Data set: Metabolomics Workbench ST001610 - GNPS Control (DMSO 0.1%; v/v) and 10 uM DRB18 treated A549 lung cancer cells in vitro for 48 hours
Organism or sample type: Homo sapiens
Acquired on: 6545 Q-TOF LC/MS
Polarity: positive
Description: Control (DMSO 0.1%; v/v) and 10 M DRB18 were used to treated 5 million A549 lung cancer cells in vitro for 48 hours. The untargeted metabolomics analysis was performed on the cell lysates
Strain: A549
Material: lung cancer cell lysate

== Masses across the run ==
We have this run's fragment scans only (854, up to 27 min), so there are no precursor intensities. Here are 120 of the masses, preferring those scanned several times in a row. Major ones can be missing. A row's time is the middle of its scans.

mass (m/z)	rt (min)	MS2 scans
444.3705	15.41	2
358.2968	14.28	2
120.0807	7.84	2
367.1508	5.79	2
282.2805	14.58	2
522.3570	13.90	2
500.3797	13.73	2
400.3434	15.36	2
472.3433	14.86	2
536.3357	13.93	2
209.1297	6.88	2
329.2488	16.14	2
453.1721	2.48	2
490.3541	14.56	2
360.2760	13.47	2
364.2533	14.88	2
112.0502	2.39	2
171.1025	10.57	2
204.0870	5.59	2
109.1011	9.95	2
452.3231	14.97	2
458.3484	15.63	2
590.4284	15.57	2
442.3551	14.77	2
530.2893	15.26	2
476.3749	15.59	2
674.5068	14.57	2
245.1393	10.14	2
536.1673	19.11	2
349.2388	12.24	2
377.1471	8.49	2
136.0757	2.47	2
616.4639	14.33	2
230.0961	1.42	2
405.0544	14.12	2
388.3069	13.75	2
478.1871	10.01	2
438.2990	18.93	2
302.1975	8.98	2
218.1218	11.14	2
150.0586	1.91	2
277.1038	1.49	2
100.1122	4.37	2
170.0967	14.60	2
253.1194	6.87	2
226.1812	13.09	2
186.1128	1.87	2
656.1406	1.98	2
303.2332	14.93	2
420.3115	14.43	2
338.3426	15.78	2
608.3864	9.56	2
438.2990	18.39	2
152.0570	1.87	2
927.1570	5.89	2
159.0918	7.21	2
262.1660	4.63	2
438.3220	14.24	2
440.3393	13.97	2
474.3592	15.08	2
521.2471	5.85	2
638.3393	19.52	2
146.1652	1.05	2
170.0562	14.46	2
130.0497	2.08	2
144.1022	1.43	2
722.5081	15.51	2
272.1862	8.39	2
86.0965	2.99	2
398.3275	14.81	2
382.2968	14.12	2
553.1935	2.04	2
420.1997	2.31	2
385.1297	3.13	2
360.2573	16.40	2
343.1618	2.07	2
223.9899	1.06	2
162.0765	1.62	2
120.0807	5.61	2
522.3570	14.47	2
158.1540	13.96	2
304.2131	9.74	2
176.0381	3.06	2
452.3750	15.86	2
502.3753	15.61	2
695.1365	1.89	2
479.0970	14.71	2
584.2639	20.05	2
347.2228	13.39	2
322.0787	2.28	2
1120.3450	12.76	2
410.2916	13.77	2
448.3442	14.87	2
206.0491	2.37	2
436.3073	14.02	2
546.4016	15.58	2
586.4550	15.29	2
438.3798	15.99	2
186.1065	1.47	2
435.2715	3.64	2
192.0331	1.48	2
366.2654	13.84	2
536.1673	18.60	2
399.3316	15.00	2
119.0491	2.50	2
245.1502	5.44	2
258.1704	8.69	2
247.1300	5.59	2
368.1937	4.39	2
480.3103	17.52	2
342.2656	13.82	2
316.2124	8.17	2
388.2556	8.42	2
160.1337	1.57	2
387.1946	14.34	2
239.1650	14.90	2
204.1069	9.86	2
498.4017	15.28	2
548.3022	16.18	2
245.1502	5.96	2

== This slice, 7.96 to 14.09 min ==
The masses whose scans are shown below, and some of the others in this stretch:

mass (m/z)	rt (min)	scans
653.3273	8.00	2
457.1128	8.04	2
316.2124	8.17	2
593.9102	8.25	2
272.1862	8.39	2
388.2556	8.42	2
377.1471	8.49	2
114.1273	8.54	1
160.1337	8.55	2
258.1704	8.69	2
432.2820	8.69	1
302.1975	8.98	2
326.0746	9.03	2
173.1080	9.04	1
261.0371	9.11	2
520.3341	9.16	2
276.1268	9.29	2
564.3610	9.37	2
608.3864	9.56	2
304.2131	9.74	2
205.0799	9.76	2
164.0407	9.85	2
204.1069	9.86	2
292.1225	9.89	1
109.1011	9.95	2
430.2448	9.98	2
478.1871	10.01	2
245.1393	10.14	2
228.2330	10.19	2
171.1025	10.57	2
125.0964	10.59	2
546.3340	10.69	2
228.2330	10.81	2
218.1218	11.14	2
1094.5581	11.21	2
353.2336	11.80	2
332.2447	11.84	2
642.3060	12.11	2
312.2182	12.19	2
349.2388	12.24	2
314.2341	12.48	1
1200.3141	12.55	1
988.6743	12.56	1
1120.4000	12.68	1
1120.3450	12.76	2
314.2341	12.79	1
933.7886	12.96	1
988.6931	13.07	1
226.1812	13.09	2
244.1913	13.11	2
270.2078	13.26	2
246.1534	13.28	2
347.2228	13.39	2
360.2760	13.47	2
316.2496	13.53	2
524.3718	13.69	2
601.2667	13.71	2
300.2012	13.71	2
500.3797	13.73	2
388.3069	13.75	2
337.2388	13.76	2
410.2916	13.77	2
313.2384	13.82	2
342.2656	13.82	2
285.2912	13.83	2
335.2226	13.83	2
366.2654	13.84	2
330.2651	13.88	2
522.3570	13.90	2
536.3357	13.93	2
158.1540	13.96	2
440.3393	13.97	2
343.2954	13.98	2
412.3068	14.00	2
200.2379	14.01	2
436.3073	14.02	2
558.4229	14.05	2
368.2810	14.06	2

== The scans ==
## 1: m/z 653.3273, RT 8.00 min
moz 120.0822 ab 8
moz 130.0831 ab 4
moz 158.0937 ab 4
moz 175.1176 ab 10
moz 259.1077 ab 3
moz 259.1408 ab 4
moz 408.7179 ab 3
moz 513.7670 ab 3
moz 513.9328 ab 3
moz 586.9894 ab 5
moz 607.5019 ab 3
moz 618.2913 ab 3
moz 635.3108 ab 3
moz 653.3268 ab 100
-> Mass differences fit H2O to 635.3108.

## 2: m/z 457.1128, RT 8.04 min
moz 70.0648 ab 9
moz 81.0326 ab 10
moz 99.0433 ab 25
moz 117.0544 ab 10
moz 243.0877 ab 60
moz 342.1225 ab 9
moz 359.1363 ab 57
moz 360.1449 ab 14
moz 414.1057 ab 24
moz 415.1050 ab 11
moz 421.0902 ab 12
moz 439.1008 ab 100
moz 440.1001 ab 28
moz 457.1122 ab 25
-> [M+H]+ of C17H21N4O9P. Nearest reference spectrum flavin mononucleotide, Cc1cc2nc3c(=O)[nH]c(=O)nc-3n(CC(O)C(O)C(O)COP(=O)(O)O)c2cc1C; the fit is partial, so an isomer is as likely.
Peaks: 70.0648 C4H8N+ | 81.0326 C5H5O+ | 99.0433 C5H7O2+ | 117.0544 C5H9O3+ | 359.1363 C17H19N4O5+ (H3PO4 lost) | 414.1057 C16H21N3O8P+ (HNCO lost) | 421.0902 C17H18N4O7P+ (2 H2O lost) | 439.1008 C17H20N4O8P+ (H2O lost) | 457.1122 C17H22N4O9P+ (precursor)

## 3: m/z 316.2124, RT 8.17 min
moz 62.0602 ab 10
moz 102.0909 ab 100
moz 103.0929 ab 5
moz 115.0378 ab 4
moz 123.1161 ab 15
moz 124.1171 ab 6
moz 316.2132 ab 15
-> Likely formula C16H29NO5 ([M+H]+, ion C16H30NO5+). (p = 0.89).
Structure candidates for C16H29NO5 [M+H]+, most likely first: 11% COC(=O)CCC(=O)OCCN1C(C)(C)CC(O)CC1(C)C | 3% CC1(C)CC(OC(=O)CCCC(=O)O)CC(C)(C)N1CCO (in silico) | 3% COC(=O)CCC(=O)OC1CC(C)(C)N(CCO)C(C)(C)C1 (in silico) | 83% not listed
Peaks: 62.0602 C2H8NO+ | 102.0909 C5H12NO+ | 115.0378 C5H7O3+ | 123.1161 C9H15+ (C7H15NO5 lost) | 316.2132 C16H30NO5+ (precursor)

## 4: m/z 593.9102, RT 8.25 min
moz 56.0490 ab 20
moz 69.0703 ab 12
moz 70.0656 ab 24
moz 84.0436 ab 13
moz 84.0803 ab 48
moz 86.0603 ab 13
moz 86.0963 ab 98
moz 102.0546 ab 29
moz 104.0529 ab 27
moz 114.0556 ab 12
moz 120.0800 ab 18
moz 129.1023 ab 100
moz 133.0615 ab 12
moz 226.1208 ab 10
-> By mass alone: 120.0800 C8H10N+, 114.0556 C5H8NO2+, 102.0546 C4H8NO2+, 86.0963 C5H12N+, 86.0603 C4H8NO+, 84.0803 C5H10N+, 84.0436 C4H6NO+, 70.0656 C4H8N+, 69.0703 C5H9+, 56.0490 C3H6N+. Often a marker: 120.0800 (phenylalanine immonium), 86.0963 (leucine or isoleucine immonium), 84.0803 (lysine or pipecolate immonium); isomers are possible.

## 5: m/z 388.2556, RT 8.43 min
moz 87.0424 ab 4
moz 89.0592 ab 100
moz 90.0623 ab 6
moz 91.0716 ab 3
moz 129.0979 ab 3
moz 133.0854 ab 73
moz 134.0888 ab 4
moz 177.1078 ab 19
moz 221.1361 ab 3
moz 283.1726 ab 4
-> [M+NH4]+ of C16H34O9, probably Octaethylene glycol, OCCOCCOCCOCCOCCOCCOCCOCCO. This scan alone may not settle the call. (p = 0.82).
Structure candidates for C16H34O9 [M+NH4]+, most likely first: 82% Octaethylene glycol, OCCOCCOCCOCCOCCOCCOCCOCCO | 18% not listed
Peaks: 89.0592 C4H9O2+ (*CCOCCO) | 133.0854 C6H13O3+ (*CCOCCOCCO)

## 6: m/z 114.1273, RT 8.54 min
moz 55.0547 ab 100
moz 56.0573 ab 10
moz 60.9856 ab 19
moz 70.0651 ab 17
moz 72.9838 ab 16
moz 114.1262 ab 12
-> Likely formula C7H15N ([M+H]+, ion C7H16N+). (p = 0.82).
Peaks: 55.0547 C4H7+ (C3H9N lost) | 70.0651 C4H8N+ (C3H8 lost) | 114.1262 C7H16N+ (precursor)

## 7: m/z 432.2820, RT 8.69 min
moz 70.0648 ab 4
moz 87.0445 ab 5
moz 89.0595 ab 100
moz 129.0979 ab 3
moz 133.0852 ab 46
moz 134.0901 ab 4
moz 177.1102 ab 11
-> [M+NH4]+ of C18H38O10, probably Nonaethylene glycol, OCCOCCOCCOCCOCCOCCOCCOCCOCCO. (p = 0.85). Likely class: Organooxygen compounds.
Structure candidates for C18H38O10 [M+NH4]+, most likely first: 85% Nonaethylene glycol, OCCOCCOCCOCCOCCOCCOCCOCCOCCO | 15% not listed
Peaks: 87.0445 C4H7O2+ | 89.0595 C4H9O2+ (*CCOCCO) | 133.0852 C6H13O3+ (*CCOCCOCCO)

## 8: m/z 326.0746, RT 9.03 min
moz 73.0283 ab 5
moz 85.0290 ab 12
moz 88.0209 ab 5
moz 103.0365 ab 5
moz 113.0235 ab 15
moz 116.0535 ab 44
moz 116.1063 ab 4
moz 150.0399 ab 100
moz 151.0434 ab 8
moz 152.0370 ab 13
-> [M+H]+ of C11H19NO6S2, probably CCN(CC)C(=S)SC1OC(C(=O)O)C(O)C(O)C1O. (p = 0.77).
Structure candidates for C11H19NO6S2 [M+H]+, most likely first: 77% CCN(CC)C(=S)SC1OC(C(=O)O)C(O)C(O)C1O | 23% not listed
Peaks: 73.0283 C3H5O2+ | 85.0290 C4H5O2+ | 88.0209 C3H6NS+ | 113.0235 C5H5O3+ | 116.0535 C5H10NS+ (*C(=S)N(CC)CC) | 116.1063 C6H14NO+ | 152.0370 C4H10NO3S+ (C7H10O3S lost)

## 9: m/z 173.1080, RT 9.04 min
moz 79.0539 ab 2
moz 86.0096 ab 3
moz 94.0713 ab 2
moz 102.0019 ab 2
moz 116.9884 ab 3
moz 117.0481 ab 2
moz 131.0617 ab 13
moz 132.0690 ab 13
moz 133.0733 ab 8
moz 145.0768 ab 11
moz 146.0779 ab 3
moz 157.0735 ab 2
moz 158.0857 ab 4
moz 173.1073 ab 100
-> Composition C11H13N2+; not identified further. This scan alone may not settle the call.

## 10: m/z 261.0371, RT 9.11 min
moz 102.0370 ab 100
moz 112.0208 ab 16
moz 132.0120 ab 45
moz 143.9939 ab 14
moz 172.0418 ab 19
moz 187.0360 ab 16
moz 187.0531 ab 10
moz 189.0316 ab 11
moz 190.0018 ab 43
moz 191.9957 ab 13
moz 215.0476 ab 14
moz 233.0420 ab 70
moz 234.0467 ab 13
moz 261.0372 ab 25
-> Best ion formula, uncertain: C9H13N2O3S2+. (p = 0.72).
Peaks: 102.0370 C4H8NS+ (C5H5NO3S lost) | 112.0208 C5H6NS+ (C4H7NO3S lost) | 132.0120 C4H6NO2S+ (C5H7NOS lost) | 143.9939 C5H6NS2+ (C4H7NO3 lost) | 172.0418 C7H10NO2S+ (C2H3NOS lost) | 187.0360 C7H11N2S2+ (C2H2O3 lost) | 187.0531 C7H11N2O2S+ (C2H2OS lost) | 189.0316 C6H9N2O3S+ (C3H4S lost) | 215.0476 C8H11N2O3S+ (CH2S lost) | 233.0420 C8H13N2O2S2+ (CO lost) | 261.0372 C9H13N2O3S2+ (precursor)

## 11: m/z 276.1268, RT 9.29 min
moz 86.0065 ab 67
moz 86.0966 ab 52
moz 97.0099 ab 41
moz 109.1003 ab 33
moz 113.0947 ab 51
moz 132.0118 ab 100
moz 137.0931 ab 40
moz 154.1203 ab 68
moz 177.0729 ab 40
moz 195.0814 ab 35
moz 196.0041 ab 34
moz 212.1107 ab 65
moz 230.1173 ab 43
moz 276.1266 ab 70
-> [M+H]+ of C12H21NO4S; best candidate, uncertain: 2-(7-carboxyheptyl)-1,3-thiazolidine-4-carboxylic acid, O=C(O)CCCCCCCC1NC(C(=O)O)CS1. (p = 0.62). Likely class: Carboxylic acids and derivatives.
Structure candidates for C12H21NO4S [M+H]+, most likely first: 62% 2-(7-carboxyheptyl)-1,3-thiazolidine-4-carboxylic acid, O=C(O)CCCCCCCC1NC(C(=O)O)CS1 | 38% not listed
Peaks: 86.0065 C3H4NS+ (C9H18O4 lost) | 86.0966 C5H12N+ (C7H10O4S lost) | 97.0099 C5H5S+ (C7H17NO4 lost) | 109.1003 C8H13+ (C4H9NO4S lost) | 132.0118 C4H6NO2S+ (C8H16O2 lost) | 177.0729 C11H13S+ | 212.1107 C11H18NOS+ (CH2O2 + H2O lost) | 276.1266 C12H22NO4S+ (precursor)

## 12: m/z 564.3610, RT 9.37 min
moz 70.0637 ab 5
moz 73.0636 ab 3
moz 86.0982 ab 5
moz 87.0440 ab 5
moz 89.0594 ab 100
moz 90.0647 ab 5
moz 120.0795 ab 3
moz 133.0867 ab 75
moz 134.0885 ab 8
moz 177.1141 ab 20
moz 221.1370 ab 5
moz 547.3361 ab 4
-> Composition C24H54NO13+; not identified further. (p = 1.00). Likely class: Organooxygen compounds.
Peaks: 87.0440 C4H7O2+ | 89.0594 C4H9O2+ | 133.0867 C6H13O3+ | 177.1141 C11H15NO+• | 221.1370 C10H21O5+

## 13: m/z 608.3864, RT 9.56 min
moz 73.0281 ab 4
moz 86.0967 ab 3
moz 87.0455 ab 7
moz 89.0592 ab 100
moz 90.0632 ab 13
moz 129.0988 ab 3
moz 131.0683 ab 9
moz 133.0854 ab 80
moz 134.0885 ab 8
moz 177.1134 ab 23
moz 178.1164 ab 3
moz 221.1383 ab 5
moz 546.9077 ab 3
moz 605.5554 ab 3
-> Composition C26H58NO14+; not identified further. (p = 0.99).
Peaks: 89.0592 C4H9O2+ | 133.0854 C6H13O3+ | 177.1134 C11H15NO+• | 221.1383 C10H21O5+

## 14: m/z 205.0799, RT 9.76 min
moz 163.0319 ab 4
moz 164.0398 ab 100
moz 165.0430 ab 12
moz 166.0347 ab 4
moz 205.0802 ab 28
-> Likely formula C11H12N2S ([M+H]+, ion C11H13N2S+). (p = 0.77).
Structure candidates for C11H12N2S [M+H]+, most likely first: 21% 1-methyl-2-prop-2-enylsulfanylbenzimidazole, C=CCSc1nc2ccccc2n1C | 79% not listed
Peaks: 163.0319 C8H7N2S+ (C3H6 lost) | 164.0398 C8H8N2S+• | 205.0802 C11H13N2S+ (precursor)

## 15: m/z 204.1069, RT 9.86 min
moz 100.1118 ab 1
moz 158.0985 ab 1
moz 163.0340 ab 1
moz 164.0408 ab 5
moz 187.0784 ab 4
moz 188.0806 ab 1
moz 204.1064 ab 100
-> Mass differences fit NH3 to 187.0784. By mass alone: 100.1118 C6H14N+.

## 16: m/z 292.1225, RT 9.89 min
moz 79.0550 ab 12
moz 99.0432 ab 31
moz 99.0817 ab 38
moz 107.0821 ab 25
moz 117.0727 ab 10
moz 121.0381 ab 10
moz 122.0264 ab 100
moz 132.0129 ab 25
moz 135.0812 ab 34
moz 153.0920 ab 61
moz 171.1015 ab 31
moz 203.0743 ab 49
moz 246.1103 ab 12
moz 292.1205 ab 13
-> Likely formula C12H21NO5S ([M+H]+, ion C12H22NO5S+). (p = 0.96). Likely class: Carboxylic acids and derivatives.
Peaks: 79.0550 C6H7+ | 99.0432 C5H7O2+ (C7H15NO3S lost) | 117.0727 C6H13S+ (C6H9NO5 lost) | 122.0264 C3H8NO2S+ (C9H14O3 lost) | 135.0812 C9H11O+ | 171.1015 C9H15O3+ (C3H7NO2S lost) | 203.0743 C9H15O3S+ (C3H7NO2 lost) | 292.1205 C12H22NO5S+ (precursor)

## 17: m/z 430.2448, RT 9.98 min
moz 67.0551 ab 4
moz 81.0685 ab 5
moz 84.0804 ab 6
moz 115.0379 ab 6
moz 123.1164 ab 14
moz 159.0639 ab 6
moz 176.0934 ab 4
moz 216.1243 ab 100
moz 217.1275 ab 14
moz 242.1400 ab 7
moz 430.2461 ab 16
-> By mass alone: 123.1164 C9H15+, 84.0804 C5H10N+.

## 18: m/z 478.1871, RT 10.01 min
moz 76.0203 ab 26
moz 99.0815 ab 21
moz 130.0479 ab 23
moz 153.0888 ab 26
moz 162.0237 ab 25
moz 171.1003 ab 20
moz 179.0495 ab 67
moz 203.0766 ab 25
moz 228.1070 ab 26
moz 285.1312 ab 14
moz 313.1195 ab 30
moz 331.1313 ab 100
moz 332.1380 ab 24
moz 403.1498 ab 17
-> Likely formula C19H31N3O9S ([M+H]+, ion C19H32N3O9S+). (p = 0.92). Likely class: Carboxylic acids and derivatives. This scan alone may not settle the call.
Peaks: 76.0203 C2H6NS+ | 153.0888 C7H11N3O+• | 162.0237 C8H6N2S+• | 171.1003 C9H15O3+ | 179.0495 C13H7O+ | 203.0766 C12H13NS+• | 228.1070 C7H18NO7+ | 331.1313 C14H23N2O5S+ (C5H9NO4 lost) | 332.1380 C11H26NO8S+ (C8H6N2O lost) | 403.1498 C17H27N2O7S+ (C2H5NO2 lost)

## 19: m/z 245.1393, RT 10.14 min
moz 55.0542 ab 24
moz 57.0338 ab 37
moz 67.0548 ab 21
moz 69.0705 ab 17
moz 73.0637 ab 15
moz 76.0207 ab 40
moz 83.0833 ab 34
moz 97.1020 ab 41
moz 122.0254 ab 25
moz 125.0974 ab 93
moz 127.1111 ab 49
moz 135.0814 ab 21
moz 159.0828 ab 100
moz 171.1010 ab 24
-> Best ion formula, uncertain: C12H21O5+.

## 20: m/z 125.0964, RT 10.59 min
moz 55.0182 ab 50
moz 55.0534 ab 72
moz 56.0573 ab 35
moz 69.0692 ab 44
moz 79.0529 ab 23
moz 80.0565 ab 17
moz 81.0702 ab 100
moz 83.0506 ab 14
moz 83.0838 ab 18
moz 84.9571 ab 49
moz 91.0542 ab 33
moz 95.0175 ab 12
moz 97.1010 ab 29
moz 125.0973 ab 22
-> Likely formula C8H12O ([M+H]+, ion C8H13O+). (p = 0.76).
Peaks: 55.0182 C3H3O+ (C5H10 lost) | 55.0534 C4H7+ (C4H6O lost) | 69.0692 C5H9+ (C3H4O lost) | 81.0702 C6H9+ (C2H4O lost) | 91.0542 C7H7+ | 97.1010 C7H13+ (CO lost) | 125.0973 C8H13O+ (precursor)

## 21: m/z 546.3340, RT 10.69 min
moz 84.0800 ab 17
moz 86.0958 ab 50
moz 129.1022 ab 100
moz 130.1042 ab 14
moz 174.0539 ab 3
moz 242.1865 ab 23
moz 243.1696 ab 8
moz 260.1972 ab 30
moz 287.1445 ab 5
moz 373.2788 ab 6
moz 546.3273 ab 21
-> By mass alone: 86.0958 C5H12N+, 84.0800 C5H10N+. Often a marker: 86.0958 (leucine or isoleucine immonium), 84.0800 (lysine or pipecolate immonium); isomers are possible.

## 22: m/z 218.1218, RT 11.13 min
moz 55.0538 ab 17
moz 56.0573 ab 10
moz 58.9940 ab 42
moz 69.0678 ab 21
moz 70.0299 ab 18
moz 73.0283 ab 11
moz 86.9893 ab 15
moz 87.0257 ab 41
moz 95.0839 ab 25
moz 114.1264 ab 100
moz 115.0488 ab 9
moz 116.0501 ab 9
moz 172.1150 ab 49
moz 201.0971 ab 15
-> Best ion formula, uncertain: C10H20NO2S+. This spectrum alone may not be enough to confirm it.

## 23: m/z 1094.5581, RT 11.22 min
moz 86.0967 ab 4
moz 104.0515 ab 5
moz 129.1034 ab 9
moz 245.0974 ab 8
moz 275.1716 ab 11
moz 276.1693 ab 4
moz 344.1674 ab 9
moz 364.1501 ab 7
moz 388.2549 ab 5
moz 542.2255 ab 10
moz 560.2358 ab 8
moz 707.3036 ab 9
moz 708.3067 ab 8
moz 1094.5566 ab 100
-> By mass alone: 86.0967 C5H12N+. Often a marker: 86.0967 (leucine or isoleucine immonium); isomers are possible.

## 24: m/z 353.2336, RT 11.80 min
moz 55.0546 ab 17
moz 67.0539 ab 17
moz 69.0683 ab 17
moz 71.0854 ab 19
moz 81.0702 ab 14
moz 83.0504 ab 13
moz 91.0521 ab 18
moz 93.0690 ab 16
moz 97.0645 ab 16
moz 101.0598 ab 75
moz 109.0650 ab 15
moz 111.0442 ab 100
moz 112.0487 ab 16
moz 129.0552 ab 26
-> Composition C20H33O5+; not identified further. (p = 1.00).
Peaks: 55.0546 C4H7+ | 67.0539 C5H7+ | 71.0854 C5H11+ | 81.0702 C6H9+ | 93.0690 C7H9+ | 97.0645 C6H9O+ | 101.0598 C5H9O2+ | 109.0650 C7H9O+ | 111.0442 C6H7O2+ | 129.0552 C6H9O3+

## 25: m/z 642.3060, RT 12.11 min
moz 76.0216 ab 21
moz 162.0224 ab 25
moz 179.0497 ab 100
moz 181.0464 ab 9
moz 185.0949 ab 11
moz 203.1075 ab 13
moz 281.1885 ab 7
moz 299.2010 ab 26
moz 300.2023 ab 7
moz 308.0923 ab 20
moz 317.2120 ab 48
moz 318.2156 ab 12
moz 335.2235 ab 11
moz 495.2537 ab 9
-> Likely formula C30H47N3O10S ([M+H]+, ion C30H48N3O10S+). (p = 0.84). Likely class: Carboxylic acids and derivatives.
Structure candidates for C30H47N3O10S [M+H]+, most likely first: 14% prostaglandin A2-S-(R)-glutathione, CCCCCC(O)C=CC1C(SCC(NC(=O)CCC(N)C(=O)O)C(=O)NCC(=O)O)CC(=O)C1CC=CCCCC(=O)O | 10% prostaglandin J2-S-(S)-glutathione, CCCCCC(O)C=CC1C(=O)CC(SCC(NC(=O)CCC(N)C(=O)O)C(=O)NCC(=O)O)C1CC=CCCCC(=O)O | 3% CCCCCC(=O)CC(SCC(NC(=O)CCC(N)C(=O)O)C(=O)NCC(=O)O)C1C(=O)CCC1CC=CCCCC(=O)O (in silico) | 73% not listed
Peaks: 76.0216 C2H6NS+ | 162.0224 C5H8NO3S+ | 179.0497 C13H7O+ | 181.0464 C4H9N2O6+ | 185.0949 C13H13O+ | 203.1075 C13H15O2+ | 299.2010 C20H27O2+ | 335.2235 C17H35O4S+ | 495.2537 C25H39N2O6S+ (C5H9NO4 lost)

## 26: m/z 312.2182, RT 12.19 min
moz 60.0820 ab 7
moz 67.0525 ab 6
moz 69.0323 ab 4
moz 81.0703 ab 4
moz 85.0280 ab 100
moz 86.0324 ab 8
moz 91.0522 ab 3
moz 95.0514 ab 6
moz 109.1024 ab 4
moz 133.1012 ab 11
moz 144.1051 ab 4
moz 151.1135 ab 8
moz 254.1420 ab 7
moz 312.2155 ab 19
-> Composition C17H30NO4+; not identified further. (p = 0.98). Likely class: Fatty Acyls. This scan alone may not settle the call.
Peaks: 81.0703 C6H9+ | 85.0280 C4H5O2+ | 133.1012 C10H13+ (C7H17NO4 lost) | 312.2155 C17H30NO4+ (precursor)

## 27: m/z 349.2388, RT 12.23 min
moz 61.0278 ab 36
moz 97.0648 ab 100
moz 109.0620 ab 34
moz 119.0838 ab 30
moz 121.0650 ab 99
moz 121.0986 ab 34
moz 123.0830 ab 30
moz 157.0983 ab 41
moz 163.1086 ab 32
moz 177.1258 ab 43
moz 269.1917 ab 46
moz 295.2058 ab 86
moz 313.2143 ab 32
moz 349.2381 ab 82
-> Composition C21H33O4+; not identified further. This scan alone may not settle the call.

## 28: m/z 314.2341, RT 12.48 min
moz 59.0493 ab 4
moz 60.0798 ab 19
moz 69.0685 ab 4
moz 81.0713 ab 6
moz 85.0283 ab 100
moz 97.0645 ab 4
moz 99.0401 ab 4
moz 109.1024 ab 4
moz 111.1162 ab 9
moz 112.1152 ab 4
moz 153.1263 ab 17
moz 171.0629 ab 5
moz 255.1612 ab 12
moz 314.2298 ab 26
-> Composition C17H32NO4+; not identified further. (p = 1.00). Likely class: Fatty Acyls.
Peaks: 60.0798 C3H10N+ | 85.0283 C4H5O2+ | 111.1162 C8H15+ | 153.1263 C10H17O+ (C7H15NO3 lost) | 314.2298 C17H32NO4+ (precursor)

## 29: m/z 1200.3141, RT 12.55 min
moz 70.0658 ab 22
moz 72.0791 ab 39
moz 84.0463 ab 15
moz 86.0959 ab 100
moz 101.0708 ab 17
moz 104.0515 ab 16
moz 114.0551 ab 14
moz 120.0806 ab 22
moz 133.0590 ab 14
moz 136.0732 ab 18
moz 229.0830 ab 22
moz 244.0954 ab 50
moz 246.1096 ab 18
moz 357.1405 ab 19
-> By mass alone: 120.0806 C8H10N+, 114.0551 C5H8NO2+, 101.0708 C4H9N2O+, 86.0959 C5H12N+, 70.0658 C4H8N+. Often a marker: 120.0806 (phenylalanine immonium), 86.0959 (leucine or isoleucine immonium), 70.0658 (proline immonium); isomers are possible.

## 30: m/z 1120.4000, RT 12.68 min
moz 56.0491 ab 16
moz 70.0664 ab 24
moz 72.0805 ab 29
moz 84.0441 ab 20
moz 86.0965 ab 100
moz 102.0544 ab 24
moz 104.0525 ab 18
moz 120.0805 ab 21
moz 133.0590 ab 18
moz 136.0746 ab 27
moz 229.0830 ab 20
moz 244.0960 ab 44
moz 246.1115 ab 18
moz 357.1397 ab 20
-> By mass alone: 120.0805 C8H10N+, 102.0544 C4H8NO2+, 86.0965 C5H12N+, 84.0441 C4H6NO+, 72.0805 C4H10N+, 56.0491 C3H6N+. Often a marker: 120.0805 (phenylalanine immonium), 86.0965 (leucine or isoleucine immonium), 84.0441 (glutamate or glutamine fragment); isomers are possible.

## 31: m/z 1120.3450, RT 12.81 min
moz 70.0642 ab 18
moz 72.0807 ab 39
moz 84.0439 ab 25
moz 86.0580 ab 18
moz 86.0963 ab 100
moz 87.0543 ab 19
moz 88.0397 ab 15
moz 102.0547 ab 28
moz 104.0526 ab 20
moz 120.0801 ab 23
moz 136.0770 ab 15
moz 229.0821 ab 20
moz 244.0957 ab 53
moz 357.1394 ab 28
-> By mass alone: 120.0801 C8H10N+, 102.0547 C4H8NO2+, 88.0397 C3H6NO2+, 87.0543 C3H7N2O+, 86.0963 C5H12N+, 84.0439 C4H6NO+, 72.0807 C4H10N+, 70.0642 C4H8N+. Often a marker: 120.0801 (phenylalanine immonium), 86.0963 (leucine or isoleucine immonium), 84.0439 (glutamate or glutamine fragment); isomers are possible.

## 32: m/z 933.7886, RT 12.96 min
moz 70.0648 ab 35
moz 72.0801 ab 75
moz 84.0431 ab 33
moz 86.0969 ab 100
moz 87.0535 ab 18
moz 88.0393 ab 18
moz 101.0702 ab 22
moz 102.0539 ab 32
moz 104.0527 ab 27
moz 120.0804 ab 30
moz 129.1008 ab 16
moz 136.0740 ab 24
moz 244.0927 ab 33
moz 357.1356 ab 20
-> By mass alone: 120.0804 C8H10N+, 102.0539 C4H8NO2+, 101.0702 C4H9N2O+, 88.0393 C3H6NO2+, 86.0969 C5H12N+, 72.0801 C4H10N+, 70.0648 C4H8N+. Often a marker: 120.0804 (phenylalanine immonium), 86.0969 (leucine or isoleucine immonium), 70.0648 (proline immonium); isomers are possible.

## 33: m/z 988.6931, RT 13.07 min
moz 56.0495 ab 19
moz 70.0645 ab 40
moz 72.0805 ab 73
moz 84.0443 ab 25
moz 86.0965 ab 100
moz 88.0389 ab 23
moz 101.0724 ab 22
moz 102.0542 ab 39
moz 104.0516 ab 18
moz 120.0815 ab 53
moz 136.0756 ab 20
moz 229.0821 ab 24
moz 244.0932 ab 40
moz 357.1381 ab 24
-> By mass alone: 120.0815 C8H10N+, 102.0542 C4H8NO2+, 88.0389 C3H6NO2+, 86.0965 C5H12N+, 84.0443 C4H6NO+, 72.0805 C4H10N+, 70.0645 C4H8N+, 56.0495 C3H6N+. Often a marker: 120.0815 (phenylalanine immonium), 86.0965 (leucine or isoleucine immonium), 84.0443 (glutamate or glutamine fragment); isomers are possible.

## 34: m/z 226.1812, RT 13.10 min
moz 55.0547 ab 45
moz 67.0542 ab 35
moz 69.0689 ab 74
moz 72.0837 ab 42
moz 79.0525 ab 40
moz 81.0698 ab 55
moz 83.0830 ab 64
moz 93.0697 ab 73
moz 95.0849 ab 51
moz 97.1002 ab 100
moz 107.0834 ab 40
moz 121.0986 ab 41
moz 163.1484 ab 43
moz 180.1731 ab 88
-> Composition C13H24NO2+; not identified further. (p = 1.00).
Peaks: 55.0547 C4H7+ (C9H17NO2 lost) | 67.0542 C5H7+ (C8H17NO2 lost) | 69.0689 C5H9+ (C8H15NO2 lost) | 81.0698 C6H9+ (C7H15NO2 lost) | 93.0697 C7H9+ (C6H15NO2 lost) | 95.0849 C7H11+ (C6H13NO2 lost) | 97.1002 C7H13+ (C6H11NO2 lost) | 163.1484 C12H19+ (CH5NO2 lost) | 180.1731 C12H22N+ (CH2O2 lost)

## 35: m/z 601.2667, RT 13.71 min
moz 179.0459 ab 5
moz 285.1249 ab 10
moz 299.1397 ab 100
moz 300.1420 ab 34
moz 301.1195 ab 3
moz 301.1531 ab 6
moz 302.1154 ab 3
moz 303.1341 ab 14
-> Composition C33H37N4O7+; not identified further. (p = 0.95). Likely class: Tetrapyrroles and derivatives.
Peaks: 179.0459 C8H7N2O3+ | 299.1397 C17H19N2O3+ | 301.1531 C17H21N2O3+ | 303.1341 C16H19N2O4+

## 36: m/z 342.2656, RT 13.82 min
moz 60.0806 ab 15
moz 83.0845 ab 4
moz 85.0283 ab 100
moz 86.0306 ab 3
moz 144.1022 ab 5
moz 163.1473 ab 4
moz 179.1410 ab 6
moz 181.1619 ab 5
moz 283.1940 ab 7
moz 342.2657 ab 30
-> C19H36NO4, [M]+: CAR 12:1 or an isomer (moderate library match). Double-bond position and branching are not determined. Belongs to acylcarnitine.
Peaks: 60.0806 C3H10N+ | 85.0283 C4H5O2+ | 144.1022 C7H14NO2+ (C12H22O2 lost) | 163.1473 C12H19+ (C7H17NO4 lost) | 342.2657 C19H36NO4+ (precursor)

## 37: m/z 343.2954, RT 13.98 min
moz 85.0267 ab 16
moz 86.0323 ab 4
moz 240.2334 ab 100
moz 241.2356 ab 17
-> Composition C19H39N2O3+; not identified further. (p = 1.00). Likely class: Carboxylic acids and derivatives.
Peaks: 240.2334 C15H30NO+ (C4H9NO2 lost)

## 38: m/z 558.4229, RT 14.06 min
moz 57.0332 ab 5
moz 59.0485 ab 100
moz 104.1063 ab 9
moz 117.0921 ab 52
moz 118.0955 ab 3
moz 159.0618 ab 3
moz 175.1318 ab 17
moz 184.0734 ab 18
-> [M+NH4]+ of C27H56O10: PPG (9), CC(O)COC(C)COC(C)COC(C)COC(C)COC(C)COC(C)COC(C)COC(C)CO. (p = 0.94). Likely class: Organooxygen compounds.
Structure candidates for C27H56O10 [M+NH4]+, most likely first: 94% PPG (9), CC(O)COC(C)COC(C)COC(C)COC(C)COC(C)COC(C)COC(C)COC(C)CO | 6% not listed
Peaks: 57.0332 C3H5O+ | 59.0485 C3H7O+ | 175.1318 C9H19O3+

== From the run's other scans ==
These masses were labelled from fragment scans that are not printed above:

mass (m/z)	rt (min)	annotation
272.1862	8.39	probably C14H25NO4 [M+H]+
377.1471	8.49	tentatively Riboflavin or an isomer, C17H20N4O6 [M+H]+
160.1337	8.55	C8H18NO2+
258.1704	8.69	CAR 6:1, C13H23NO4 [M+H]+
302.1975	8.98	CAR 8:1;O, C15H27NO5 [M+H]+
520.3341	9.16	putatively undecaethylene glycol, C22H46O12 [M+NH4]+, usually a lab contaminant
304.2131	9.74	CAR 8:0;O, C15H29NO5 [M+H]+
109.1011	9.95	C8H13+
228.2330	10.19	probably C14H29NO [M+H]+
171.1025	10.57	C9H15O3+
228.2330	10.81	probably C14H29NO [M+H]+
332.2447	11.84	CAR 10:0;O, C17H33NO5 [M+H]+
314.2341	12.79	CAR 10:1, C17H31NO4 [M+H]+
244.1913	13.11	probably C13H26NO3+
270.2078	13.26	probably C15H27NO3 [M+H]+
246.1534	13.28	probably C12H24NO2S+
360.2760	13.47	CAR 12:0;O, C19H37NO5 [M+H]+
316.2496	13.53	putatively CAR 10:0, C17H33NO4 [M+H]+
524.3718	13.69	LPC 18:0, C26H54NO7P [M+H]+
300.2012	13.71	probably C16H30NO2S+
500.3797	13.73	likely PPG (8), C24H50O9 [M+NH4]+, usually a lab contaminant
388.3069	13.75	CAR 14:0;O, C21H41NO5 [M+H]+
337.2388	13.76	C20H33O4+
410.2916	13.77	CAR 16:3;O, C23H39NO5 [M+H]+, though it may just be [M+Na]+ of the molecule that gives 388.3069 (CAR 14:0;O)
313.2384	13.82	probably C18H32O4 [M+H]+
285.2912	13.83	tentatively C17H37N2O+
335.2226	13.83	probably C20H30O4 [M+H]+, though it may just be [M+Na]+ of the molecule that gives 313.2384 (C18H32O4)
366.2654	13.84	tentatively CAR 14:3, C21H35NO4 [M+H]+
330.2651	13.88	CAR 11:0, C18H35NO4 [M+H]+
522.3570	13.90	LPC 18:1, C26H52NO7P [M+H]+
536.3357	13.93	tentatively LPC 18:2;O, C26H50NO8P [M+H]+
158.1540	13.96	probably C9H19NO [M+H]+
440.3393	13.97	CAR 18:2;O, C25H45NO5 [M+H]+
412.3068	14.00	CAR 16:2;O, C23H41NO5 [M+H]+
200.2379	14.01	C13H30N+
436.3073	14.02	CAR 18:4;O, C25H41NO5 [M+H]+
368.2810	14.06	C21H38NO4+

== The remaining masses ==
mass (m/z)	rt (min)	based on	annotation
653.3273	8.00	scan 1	not assigned
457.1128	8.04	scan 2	tentatively flavin mononucleotide or an isomer, C17H21N4O9P [M+H]+
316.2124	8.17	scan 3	probably C16H29NO5 [M+H]+
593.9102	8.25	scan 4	not assigned
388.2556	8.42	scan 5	likely Octaethylene glycol, C16H34O9 [M+NH4]+, usually a lab contaminant
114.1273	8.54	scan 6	probably C7H15N [M+H]+
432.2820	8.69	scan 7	likely Nonaethylene glycol, C18H38O10 [M+NH4]+, usually a lab contaminant
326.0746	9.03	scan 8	likely CCN(CC)C(=S)SC1OC(C(=O)O)C(O)C(O)C1O, C11H19NO6S2 [M+H]+
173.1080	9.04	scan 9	probably C11H13N2+
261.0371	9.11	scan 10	tentatively C9H13N2O3S2+
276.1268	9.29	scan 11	tentatively 2-(7-carboxyheptyl)-1,3-thiazolidine-4-carboxylic acid, C12H21NO4S [M+H]+
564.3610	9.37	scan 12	C24H54NO13+
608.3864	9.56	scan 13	C26H58NO14+
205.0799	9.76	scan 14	probably C11H12N2S [M+H]+
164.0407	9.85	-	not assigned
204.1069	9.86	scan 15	not assigned
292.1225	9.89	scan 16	probably C12H21NO5S [M+H]+
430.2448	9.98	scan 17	not assigned
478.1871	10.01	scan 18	probably C19H31N3O9S [M+H]+
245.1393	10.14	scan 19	tentatively C12H21O5+
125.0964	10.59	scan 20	probably C8H12O [M+H]+
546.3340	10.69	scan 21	not assigned
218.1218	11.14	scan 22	tentatively C10H20NO2S+
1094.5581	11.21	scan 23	not assigned
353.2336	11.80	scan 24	C20H33O5+
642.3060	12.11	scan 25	probably C30H47N3O10S [M+H]+
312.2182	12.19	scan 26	probably C17H30NO4+
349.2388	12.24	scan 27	probably C21H33O4+
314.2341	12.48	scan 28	C17H32NO4+
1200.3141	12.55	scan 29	not assigned
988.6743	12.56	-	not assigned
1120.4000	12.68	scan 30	not assigned
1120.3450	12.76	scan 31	not assigned
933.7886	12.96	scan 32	not assigned
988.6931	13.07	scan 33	not assigned
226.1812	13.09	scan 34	C13H24NO2+
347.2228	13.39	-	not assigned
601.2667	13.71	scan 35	C33H37N4O7+
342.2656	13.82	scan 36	tentatively CAR 12:1 or an isomer, C19H36NO4 [M]+
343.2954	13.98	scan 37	C19H39N2O3+
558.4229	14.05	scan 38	PPG (9), C27H56O10 [M+NH4]+, usually a lab contaminant